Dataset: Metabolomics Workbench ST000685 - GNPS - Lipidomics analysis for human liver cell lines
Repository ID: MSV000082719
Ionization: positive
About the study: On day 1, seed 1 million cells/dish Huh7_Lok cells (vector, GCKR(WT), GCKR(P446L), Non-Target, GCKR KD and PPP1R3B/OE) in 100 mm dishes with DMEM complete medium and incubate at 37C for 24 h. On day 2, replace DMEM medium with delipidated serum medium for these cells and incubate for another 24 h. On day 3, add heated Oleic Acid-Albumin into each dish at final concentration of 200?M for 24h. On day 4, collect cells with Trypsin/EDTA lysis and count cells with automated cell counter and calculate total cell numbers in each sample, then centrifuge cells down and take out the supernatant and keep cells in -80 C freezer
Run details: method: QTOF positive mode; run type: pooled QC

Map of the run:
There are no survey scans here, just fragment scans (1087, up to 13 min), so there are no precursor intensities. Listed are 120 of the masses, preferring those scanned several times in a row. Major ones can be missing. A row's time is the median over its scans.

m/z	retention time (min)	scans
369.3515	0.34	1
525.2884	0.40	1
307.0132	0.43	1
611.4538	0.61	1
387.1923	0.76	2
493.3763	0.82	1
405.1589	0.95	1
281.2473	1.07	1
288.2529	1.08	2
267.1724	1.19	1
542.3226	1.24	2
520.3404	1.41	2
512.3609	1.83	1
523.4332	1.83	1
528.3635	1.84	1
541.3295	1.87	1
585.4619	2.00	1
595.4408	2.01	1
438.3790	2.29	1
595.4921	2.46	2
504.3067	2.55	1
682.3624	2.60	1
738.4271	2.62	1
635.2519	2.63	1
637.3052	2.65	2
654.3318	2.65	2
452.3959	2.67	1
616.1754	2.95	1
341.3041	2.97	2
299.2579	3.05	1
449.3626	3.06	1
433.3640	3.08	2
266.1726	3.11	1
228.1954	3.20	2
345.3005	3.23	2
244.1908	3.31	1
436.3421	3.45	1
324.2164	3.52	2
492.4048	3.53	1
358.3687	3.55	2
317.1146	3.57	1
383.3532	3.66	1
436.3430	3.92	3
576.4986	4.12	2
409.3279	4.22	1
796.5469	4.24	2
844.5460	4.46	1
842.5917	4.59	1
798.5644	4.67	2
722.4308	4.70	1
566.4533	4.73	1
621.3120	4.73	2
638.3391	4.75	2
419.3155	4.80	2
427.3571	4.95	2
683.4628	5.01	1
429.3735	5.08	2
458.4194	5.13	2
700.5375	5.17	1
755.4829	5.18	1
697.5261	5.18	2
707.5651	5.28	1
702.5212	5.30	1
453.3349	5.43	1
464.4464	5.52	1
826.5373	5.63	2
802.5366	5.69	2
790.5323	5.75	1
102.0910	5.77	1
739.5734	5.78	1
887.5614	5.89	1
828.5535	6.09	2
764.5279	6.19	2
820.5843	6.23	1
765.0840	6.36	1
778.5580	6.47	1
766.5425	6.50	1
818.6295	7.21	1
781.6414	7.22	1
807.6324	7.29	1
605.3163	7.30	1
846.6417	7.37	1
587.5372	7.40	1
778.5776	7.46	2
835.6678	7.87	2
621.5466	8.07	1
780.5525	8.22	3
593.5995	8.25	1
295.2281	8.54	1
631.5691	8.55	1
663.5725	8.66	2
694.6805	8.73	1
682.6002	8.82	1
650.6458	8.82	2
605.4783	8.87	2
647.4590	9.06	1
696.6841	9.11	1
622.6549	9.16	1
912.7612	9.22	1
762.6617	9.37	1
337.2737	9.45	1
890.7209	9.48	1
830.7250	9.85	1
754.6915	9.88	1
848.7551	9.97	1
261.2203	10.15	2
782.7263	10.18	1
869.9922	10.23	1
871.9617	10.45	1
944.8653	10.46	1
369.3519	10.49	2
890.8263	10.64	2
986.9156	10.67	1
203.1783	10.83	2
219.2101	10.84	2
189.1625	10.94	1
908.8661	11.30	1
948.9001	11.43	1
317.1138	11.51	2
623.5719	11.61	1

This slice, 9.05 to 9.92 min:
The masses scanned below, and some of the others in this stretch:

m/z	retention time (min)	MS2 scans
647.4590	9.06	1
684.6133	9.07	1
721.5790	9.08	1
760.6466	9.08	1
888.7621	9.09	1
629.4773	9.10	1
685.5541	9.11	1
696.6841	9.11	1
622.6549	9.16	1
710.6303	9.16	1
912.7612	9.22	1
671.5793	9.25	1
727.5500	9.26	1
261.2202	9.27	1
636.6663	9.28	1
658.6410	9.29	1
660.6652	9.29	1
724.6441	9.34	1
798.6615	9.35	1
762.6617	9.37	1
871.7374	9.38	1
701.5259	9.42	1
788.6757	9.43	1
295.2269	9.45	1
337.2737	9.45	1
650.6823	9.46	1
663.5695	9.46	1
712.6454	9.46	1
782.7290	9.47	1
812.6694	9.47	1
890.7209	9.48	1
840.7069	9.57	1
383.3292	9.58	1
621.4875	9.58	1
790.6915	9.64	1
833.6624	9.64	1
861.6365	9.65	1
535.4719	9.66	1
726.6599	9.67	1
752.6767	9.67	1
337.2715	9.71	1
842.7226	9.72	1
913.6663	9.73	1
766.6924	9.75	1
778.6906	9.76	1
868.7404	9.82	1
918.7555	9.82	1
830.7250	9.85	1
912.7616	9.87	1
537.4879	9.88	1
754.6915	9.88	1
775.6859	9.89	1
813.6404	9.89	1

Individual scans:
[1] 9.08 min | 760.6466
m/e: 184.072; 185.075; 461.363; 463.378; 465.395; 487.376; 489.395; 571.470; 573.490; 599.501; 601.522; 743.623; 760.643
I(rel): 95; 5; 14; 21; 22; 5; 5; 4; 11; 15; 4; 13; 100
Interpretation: [M+NH4]+ of TG 44:4, C47H82O6 (rule-based lipid annotation).
Peak assignments: 461.363: C29H49O4+ | 463.378: C29H51O4+ | 465.395: C29H53O4+ | 487.376: C31H51O4+ | 489.395: C31H53O4+ | 571.470: C37H63O4+ | 573.490: C37H65O4+ | 599.501: C39H67O4+ | 601.522: C39H69O4+ | 760.643: C47H86NO6+ precursor

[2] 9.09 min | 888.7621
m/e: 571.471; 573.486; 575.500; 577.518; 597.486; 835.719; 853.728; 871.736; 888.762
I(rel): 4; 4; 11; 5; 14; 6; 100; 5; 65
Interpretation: Likely formula C55H98O7 ([M+NH4]+, ion C55H102NO7+). Likely class: Glycerolipids.
Peak assignments: 571.471: C37H63O4+ | 573.486: C37H65O4+ | 575.500: C37H67O4+ | 577.518: C37H69O4+ | 835.719: C55H95O5+ | 853.728: C55H97O6+ | 871.736: C55H99O7+ | 888.762: C55H102NO7+ precursor

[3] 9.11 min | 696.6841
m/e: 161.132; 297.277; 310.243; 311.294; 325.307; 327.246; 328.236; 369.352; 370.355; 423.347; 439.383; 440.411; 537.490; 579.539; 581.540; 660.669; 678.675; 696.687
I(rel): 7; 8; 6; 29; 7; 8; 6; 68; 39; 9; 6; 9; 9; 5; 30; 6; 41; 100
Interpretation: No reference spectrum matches. No formula scored well. Small ions: 161.132 C12H17+.

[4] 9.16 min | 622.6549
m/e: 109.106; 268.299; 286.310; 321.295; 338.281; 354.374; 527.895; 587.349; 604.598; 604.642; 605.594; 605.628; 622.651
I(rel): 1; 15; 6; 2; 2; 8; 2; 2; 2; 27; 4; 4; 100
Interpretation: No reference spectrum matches. No formula scored well. Mass differences fit NH3 to 605.628, H2O to 604.642.

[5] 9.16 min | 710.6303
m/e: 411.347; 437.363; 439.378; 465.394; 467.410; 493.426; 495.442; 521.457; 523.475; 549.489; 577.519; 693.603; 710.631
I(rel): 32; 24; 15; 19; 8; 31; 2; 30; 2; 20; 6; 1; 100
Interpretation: triacylglycerol; TG 40:1; C43H80O6; [M+NH4]+. Sum composition; the individual chains are not resolved.
Peak assignments: 411.347: C25H47O4+ | 437.363: C27H49O4+ | 439.378: C27H51O4+ | 465.394: C29H53O4+ | 467.410: C29H55O4+ | 493.426: C31H57O4+ | 495.442: C31H59O4+ | 521.457: C33H61O4+ | 549.489: C35H65O4+ | 577.519: C37H69O4+ | 693.603: C43H81O6+ | 710.631: C43H84NO6+ precursor

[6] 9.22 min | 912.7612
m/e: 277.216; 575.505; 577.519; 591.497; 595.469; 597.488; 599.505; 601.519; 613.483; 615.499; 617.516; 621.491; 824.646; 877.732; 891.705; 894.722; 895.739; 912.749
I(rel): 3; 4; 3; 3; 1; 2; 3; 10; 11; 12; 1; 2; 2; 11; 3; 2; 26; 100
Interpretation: Ion formula probably C57H102NO7+.
Peak assignments: 277.216: C18H29O2+ | 577.519: C37H69O4+ | 591.497: C37H67O5+ | 595.469: C39H63O4+ | 597.488: C39H65O4+ | 599.505: C39H67O4+ | 601.519: C39H69O4+ | 613.483: C39H65O5+ | 615.499: C39H67O5+ | 617.516: C39H69O5+ | 895.739: C57H99O7+

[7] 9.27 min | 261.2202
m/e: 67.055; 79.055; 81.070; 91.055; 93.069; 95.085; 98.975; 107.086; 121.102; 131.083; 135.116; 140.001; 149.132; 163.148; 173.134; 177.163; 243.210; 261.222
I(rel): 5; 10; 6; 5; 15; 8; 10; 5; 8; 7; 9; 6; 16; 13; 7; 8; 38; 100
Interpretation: Composition C18H29O+; not identified further.
Peak assignments: 67.055: C5H7+ | 79.055: C6H7+ | 81.070: C6H9+ | 91.055: C7H7+ | 93.069: C7H9+ | 95.085: C7H11+ | 107.086: C8H11+ | 121.102: C9H13+ | 135.116: C10H15+ | 149.132: C11H17+ | 163.148: C12H19+ | 177.163: C13H21+ | 243.210: C18H27+ | 261.222: C18H29O+ precursor

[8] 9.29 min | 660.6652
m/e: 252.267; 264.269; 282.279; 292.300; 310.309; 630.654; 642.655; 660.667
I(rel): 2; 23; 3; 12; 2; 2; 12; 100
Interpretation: Level 3: Cer 44:1;O2 | C44H87NO3 | [M+H-H2O]+. Only the total of carbons and double bonds is known.
Peak assignments: 252.267: C17H34N+ | 264.269: C18H34N+ | 282.279: C18H36NO+ | 292.300: C20H38N+ | 310.309: C20H40NO+ | 630.654: C43H84NO+ | 642.655: C44H84NO+ | 660.667: C44H86NO2+ precursor

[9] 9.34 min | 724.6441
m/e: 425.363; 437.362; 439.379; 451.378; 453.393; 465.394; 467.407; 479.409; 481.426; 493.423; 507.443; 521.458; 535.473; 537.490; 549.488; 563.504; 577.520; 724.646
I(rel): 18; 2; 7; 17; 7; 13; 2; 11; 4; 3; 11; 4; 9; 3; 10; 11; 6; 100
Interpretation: Lipid: TG 41:1 (C44H82O6, [M+NH4]+). Sum composition; the individual chains are not resolved.
Peak assignments: 425.363: C26H49O4+ | 437.362: C27H49O4+ | 439.379: C27H51O4+ | 451.378: C28H51O4+ | 453.393: C28H53O4+ | 465.394: C29H53O4+ | 467.407: C29H55O4+ | 479.409: C30H55O4+ | 481.426: C30H57O4+ | 493.423: C31H57O4+ | 507.443: C32H59O4+ | 521.458: C33H61O4+ | 535.473: C34H63O4+ | 537.490: C34H65O4+ | 549.488: C35H65O4+ | 563.504: C36H67O4+ | 577.520: C37H69O4+ | 724.646: C44H86NO6+ precursor

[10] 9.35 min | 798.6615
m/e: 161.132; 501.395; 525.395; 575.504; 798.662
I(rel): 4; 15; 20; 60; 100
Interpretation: Ion formula probably C50H88NO6+.
Peak assignments: 161.132: C12H17+ | 501.395: C32H53O4+ | 525.395: C34H53O4+ | 575.504: C37H67O4+ | 798.662: C50H88NO6+ precursor

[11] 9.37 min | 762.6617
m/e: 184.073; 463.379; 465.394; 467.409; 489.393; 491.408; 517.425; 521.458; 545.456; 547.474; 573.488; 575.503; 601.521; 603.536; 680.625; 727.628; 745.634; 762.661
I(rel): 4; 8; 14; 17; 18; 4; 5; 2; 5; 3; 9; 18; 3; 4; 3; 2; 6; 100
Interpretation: Lipid: TG 44:3 (C47H84O6, [M+NH4]+). Sum composition; the individual chains are not resolved.
Peak assignments: 463.379: C29H51O4+ | 465.394: C29H53O4+ | 467.409: C29H55O4+ | 489.393: C31H53O4+ | 491.408: C31H55O4+ | 517.425: C33H57O4+ | 521.458: C33H61O4+ | 545.456: C35H61O4+ | 547.474: C35H63O4+ | 573.488: C37H65O4+ | 575.503: C37H67O4+ | 601.521: C39H69O4+ | 603.536: C39H71O4+ | 745.634: C47H85O6+ | 762.661: C47H88NO6+ precursor

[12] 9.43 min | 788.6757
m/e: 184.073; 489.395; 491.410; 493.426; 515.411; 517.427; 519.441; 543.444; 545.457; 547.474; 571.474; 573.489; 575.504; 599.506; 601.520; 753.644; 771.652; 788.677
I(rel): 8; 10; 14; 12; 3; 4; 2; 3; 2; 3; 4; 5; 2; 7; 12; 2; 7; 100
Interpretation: [M+NH4]+ of TG 46:4, C49H86O6 (rule-based lipid annotation).
Peak assignments: 489.395: C31H53O4+ | 491.410: C31H55O4+ | 493.426: C31H57O4+ | 515.411: C33H55O4+ | 517.427: C33H57O4+ | 519.441: C33H59O4+ | 545.457: C35H61O4+ | 547.474: C35H63O4+ | 571.474: C37H63O4+ | 573.489: C37H65O4+ | 575.504: C37H67O4+ | 599.506: C39H67O4+ | 601.520: C39H69O4+ | 771.652: C49H87O6+ | 788.677: C49H90NO6+ precursor

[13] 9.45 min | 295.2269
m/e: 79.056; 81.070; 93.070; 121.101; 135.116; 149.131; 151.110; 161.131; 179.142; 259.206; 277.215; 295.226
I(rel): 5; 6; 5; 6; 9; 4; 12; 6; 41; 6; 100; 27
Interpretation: Composition C18H31O3+; not identified further.
Peak assignments: 81.070: C6H9+ | 93.070: C7H9+ | 121.101: C9H13+ | 135.116: C10H15+ | 151.110: C10H15O+ | 161.131: C12H17+ | 179.142: C12H19O+ | 259.206: C18H27O+ | 277.215: C18H29O2+ | 295.226: C18H31O3+ precursor

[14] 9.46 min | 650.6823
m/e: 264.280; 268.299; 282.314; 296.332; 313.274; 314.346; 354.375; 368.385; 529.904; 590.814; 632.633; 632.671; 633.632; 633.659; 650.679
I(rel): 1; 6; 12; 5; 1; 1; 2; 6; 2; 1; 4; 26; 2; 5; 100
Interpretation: Likely formula C43H87NO2 ([M+H]+, ion C43H88NO2+). Likely class: Sphingolipids.
Peak assignments: 268.299: C18H38N+ | 282.314: C19H40N+ | 296.332: C20H42N+ | 632.671: C43H86NO+ | 650.679: C43H88NO2+ precursor
Ranked candidates for C43H87NO2 [M+H]+: 8% CCCCCCCCCCCCCCCCCCCCCCCC(=O)NC(CC)C(O)CCCCCCCCCCCCCCC (in silico) | 7% CCCCCCCCCCCCCCCCCCCCCCCC(=O)NC(C)C(O)CCCCCCCCCCCCCCCC (in silico) | 85% not listed

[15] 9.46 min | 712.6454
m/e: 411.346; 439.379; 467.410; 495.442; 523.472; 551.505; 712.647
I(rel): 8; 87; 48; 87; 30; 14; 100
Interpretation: Lipid: TG 40:0 (C43H82O6, [M+NH4]+).
Peak assignments: 411.346: C25H47O4+ | 439.379: C27H51O4+ | 467.410: C29H55O4+ | 495.442: C31H59O4+ | 523.472: C33H63O4+ | 551.505: C35H67O4+ | 712.647: C43H86NO6+ precursor

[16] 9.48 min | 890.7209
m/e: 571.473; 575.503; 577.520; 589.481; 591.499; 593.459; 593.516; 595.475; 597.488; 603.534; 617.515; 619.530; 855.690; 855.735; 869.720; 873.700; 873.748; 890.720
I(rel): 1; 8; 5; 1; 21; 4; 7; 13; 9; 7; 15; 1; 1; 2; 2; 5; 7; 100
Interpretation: Composition C57H96NO6+; not identified further. Likely class: Glycerolipids.
Peak assignments: 575.503: C37H67O4+ | 589.481: C37H65O5+ | 591.499: C37H67O5+ | 593.459: C39H61O4+ | 595.475: C35H65NO6+• | 597.488: C39H65O4+ | 603.534: C39H71O4+ | 619.530: C39H71O5+ | 873.700: C57H93O6+ | 890.720: C57H96NO6+ precursor

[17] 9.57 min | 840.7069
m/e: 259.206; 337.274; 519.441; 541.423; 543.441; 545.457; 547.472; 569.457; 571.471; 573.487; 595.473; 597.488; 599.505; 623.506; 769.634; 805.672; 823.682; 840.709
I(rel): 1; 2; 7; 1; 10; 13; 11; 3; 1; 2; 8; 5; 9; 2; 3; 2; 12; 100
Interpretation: Lipid: TG 50:6 (C53H90O6, [M+NH4]+).
Peak assignments: 259.206: C18H27O+ | 337.274: C21H37O3+ | 519.441: C33H59O4+ | 541.423: C35H57O4+ | 543.441: C35H59O4+ | 545.457: C35H61O4+ | 547.472: C35H63O4+ | 569.457: C37H61O4+ | 571.471: C37H63O4+ | 573.487: C37H65O4+ | 595.473: C39H63O4+ | 597.488: C39H65O4+ | 599.505: C39H67O4+ | 623.506: C37H69NO6+• | 769.634: C49H85O6+ | 805.672: C53H89O5+ | 823.682: C53H91O6+ | 840.709: C53H94NO6+ precursor

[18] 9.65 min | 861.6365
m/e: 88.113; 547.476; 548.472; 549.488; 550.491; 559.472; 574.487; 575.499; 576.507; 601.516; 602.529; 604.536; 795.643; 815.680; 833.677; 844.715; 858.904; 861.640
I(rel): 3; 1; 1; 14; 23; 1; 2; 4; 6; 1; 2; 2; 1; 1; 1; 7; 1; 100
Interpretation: Appears at about the same time as scan 17, and the two masses fit one molecule, C53H90O6, as [M+NH4]+ there and [M+K]+ here. The ion is then C53H90KO6+.
Peak assignments: 549.488: C35H65O4+ | 559.472: C36H63O4+ | 575.499: C37H67O4+ | 576.507: C37H68O4+• | 601.516: C39H69O4+ | 861.640: C53H90KO6+ precursor

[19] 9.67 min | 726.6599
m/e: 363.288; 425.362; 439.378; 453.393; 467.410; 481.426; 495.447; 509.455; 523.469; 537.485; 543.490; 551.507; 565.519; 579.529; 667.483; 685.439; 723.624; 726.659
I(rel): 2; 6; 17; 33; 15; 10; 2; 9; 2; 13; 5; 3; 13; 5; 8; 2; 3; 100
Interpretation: triacylglycerol; TG 41:0; C44H84O6; [M+NH4]+. Only the total of carbons and double bonds is known.
Peak assignments: 363.288: C23H39O3+ | 425.362: C26H49O4+ | 439.378: C27H51O4+ | 453.393: C28H53O4+ | 467.410: C29H55O4+ | 481.426: C30H57O4+ | 509.455: C32H61O4+ | 523.469: C33H63O4+ | 537.485: C34H65O4+ | 565.519: C36H69O4+ | 726.659: C44H88NO6+ precursor

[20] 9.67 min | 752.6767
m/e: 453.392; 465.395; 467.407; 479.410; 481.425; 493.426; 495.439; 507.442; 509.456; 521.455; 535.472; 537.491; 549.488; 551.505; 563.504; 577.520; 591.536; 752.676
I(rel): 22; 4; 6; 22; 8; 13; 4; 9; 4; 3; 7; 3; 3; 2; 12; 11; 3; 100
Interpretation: triacylglycerol; TG 43:1; C46H86O6; [M+NH4]+.
Peak assignments: 453.392: C28H53O4+ | 465.395: C29H53O4+ | 467.407: C29H55O4+ | 479.410: C30H55O4+ | 481.425: C30H57O4+ | 493.426: C31H57O4+ | 495.439: C31H59O4+ | 507.442: C32H59O4+ | 509.456: C32H61O4+ | 521.455: C33H61O4+ | 535.472: C34H63O4+ | 549.488: C35H65O4+ | 551.505: C35H67O4+ | 563.504: C36H67O4+ | 577.520: C37H69O4+ | 591.536: C38H71O4+ | 752.676: C46H90NO6+ precursor

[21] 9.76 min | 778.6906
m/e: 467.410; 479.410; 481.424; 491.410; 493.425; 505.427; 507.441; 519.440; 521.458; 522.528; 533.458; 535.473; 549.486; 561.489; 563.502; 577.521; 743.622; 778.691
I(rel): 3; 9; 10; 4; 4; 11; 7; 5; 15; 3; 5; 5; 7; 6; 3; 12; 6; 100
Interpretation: triacylglycerol; TG 45:2; C48H88O6; [M+NH4]+.
Peak assignments: 467.410: C29H55O4+ | 479.410: C30H55O4+ | 481.424: C30H57O4+ | 491.410: C31H55O4+ | 493.425: C31H57O4+ | 505.427: C32H57O4+ | 507.441: C32H59O4+ | 519.440: C33H59O4+ | 521.458: C33H61O4+ | 533.458: C34H61O4+ | 535.473: C34H63O4+ | 549.486: C35H65O4+ | 561.489: C36H65O4+ | 563.502: C36H67O4+ | 577.521: C37H69O4+ | 778.691: C48H92NO6+ precursor

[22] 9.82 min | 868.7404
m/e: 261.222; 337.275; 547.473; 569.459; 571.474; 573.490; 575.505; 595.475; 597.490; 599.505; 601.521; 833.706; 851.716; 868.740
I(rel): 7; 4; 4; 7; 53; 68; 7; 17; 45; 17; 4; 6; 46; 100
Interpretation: triacylglycerol; TG 52:6; C55H94O6; [M+NH4]+.
Peak assignments: 261.222: C18H29O+ | 337.275: C21H37O3+ | 547.473: C35H63O4+ | 571.474: C37H63O4+ | 573.490: C37H65O4+ | 599.505: C39H67O4+ | 601.521: C39H69O4+ | 868.740: C55H98NO6+ precursor

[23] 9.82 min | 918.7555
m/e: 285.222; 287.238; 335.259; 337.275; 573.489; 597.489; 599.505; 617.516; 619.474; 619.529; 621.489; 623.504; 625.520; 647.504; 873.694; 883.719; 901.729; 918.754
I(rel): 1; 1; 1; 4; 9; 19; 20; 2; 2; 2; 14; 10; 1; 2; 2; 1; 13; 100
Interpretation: Composition C59H100NO6+; not identified further. Likely class: Glycerolipids.
Peak assignments: 285.222: C20H29O+ | 287.238: C20H31O+ | 335.259: C21H35O3+ | 337.275: C21H37O3+ | 573.489: C37H65O4+ | 619.474: C41H63O4+ | 619.529: C39H71O5+ | 621.489: C41H65O4+ | 623.504: C41H67O4+ | 647.504: C43H67O4+ | 873.694: C57H93O6+ | 883.719: C59H95O5+ | 901.729: C59H97O6+ | 918.754: C59H100NO6+ precursor

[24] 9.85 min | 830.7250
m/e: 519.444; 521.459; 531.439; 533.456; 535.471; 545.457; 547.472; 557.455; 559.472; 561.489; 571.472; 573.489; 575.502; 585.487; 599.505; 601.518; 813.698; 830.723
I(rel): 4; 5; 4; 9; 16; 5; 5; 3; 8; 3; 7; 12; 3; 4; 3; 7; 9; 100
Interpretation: Lipid: TG 49:4 (C52H92O6, [M+NH4]+).
Peak assignments: 521.459: C33H61O4+ | 531.439: C34H59O4+ | 533.456: C34H61O4+ | 535.471: C34H63O4+ | 545.457: C35H61O4+ | 547.472: C35H63O4+ | 557.455: C36H61O4+ | 559.472: C36H63O4+ | 561.489: C36H65O4+ | 571.472: C37H63O4+ | 573.489: C37H65O4+ | 575.502: C37H67O4+ | 585.487: C38H65O4+ | 599.505: C39H67O4+ | 601.518: C39H69O4+ | 813.698: C52H93O6+ | 830.723: C52H96NO6+ precursor

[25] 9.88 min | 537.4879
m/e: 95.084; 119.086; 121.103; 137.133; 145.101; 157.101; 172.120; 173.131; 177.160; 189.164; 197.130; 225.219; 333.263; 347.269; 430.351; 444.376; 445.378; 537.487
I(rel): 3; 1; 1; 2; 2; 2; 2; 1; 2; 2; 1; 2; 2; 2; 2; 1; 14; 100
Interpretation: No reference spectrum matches. No formula scored well. Small ions: 173.131 C13H17+, 157.101 C12H13+, 145.101 C11H13+, 137.133 C10H17+, 119.086 C9H11+.

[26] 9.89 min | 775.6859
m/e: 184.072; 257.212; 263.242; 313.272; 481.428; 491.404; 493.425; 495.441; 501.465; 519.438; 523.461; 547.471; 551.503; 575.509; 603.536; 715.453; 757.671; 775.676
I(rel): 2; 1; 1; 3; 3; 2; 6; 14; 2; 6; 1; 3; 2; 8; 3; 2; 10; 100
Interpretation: Likely formula C49H90O6 ([M+H]+, ion C49H91O6+).
Peak assignments: 257.212: C15H29O3+ | 313.272: C19H37O3+ | 493.425: C31H57O4+ | 495.441: C31H59O4+ | 501.465: C34H61O2+ | 519.438: C33H59O4+ | 547.471: C35H63O4+ | 551.503: C35H67O4+ | 603.536: C39H71O4+ | 757.671: C49H89O5+ | 775.676: C49H91O6+ precursor

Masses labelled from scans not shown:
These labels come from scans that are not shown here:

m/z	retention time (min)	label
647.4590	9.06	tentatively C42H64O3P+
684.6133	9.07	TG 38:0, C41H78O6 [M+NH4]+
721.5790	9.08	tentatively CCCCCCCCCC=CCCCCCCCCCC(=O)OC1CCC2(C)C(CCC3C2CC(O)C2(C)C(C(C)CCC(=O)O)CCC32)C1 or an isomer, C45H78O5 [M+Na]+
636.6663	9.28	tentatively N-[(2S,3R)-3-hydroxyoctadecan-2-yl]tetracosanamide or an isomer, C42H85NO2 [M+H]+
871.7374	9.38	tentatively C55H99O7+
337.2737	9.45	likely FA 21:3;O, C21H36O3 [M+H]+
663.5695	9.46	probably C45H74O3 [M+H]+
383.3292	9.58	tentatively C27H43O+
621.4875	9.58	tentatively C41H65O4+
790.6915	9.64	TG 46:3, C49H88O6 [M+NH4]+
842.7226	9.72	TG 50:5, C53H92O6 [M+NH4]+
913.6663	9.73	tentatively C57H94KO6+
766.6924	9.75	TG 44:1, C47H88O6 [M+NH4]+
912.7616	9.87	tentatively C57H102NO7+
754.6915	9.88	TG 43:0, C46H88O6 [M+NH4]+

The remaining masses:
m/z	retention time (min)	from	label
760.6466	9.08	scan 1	TG 44:4, C47H82O6 [M+NH4]+
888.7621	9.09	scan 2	probably C55H98O7 [M+NH4]+
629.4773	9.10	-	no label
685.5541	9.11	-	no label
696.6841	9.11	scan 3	no label
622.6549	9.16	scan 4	no label
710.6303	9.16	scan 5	TG 40:1, C43H80O6 [M+NH4]+
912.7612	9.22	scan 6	tentatively C57H102NO7+
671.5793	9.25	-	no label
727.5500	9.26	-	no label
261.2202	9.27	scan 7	C18H29O+
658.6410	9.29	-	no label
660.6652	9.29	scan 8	Cer 44:1;O2, C44H87NO3 [M+H-H2O]+
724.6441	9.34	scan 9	TG 41:1, C44H82O6 [M+NH4]+
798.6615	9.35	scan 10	tentatively C50H88NO6+
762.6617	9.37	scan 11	TG 44:3, C47H84O6 [M+NH4]+
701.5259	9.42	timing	probably [M+K]+ of the molecule that gives 663.5695 (C45H74O3)
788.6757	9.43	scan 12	TG 46:4, C49H86O6 [M+NH4]+
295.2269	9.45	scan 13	C18H31O3+
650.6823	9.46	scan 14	probably C43H87NO2 [M+H]+
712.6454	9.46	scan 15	TG 40:0, C43H82O6 [M+NH4]+
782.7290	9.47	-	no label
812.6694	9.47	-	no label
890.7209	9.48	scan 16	C57H96NO6+
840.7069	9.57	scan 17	TG 50:6, C53H90O6 [M+NH4]+
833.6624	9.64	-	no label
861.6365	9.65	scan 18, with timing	probably [M+K]+ of the molecule that gives 840.7069 (TG 50:6)
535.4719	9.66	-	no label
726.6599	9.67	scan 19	TG 41:0, C44H84O6 [M+NH4]+
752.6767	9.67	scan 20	TG 43:1, C46H86O6 [M+NH4]+
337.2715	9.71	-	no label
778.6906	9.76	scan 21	TG 45:2, C48H88O6 [M+NH4]+
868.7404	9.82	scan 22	TG 52:6, C55H94O6 [M+NH4]+
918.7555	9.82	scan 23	C59H100NO6+
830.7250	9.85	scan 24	TG 49:4, C52H92O6 [M+NH4]+
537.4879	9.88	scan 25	no label
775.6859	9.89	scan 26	probably C49H90O6 [M+H]+
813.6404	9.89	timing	probably [M+K]+ of the molecule that gives 775.6859 (C49H90O6)

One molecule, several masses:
- At 9.46 min, 2 masses probably come from one molecule, C45H74O3: 663.5695 [M+H]+ and 701.5259 [M+K]+.
- At 9.57 min, 2 masses probably come from one molecule, TG 50:6 (C53H90O6): 840.7069 [M+NH4]+ and 861.6365 [M+K]+.
- At 9.89 min, 2 masses probably come from one molecule, C49H90O6: 775.6859 [M+H]+ and 813.6404 [M+K]+.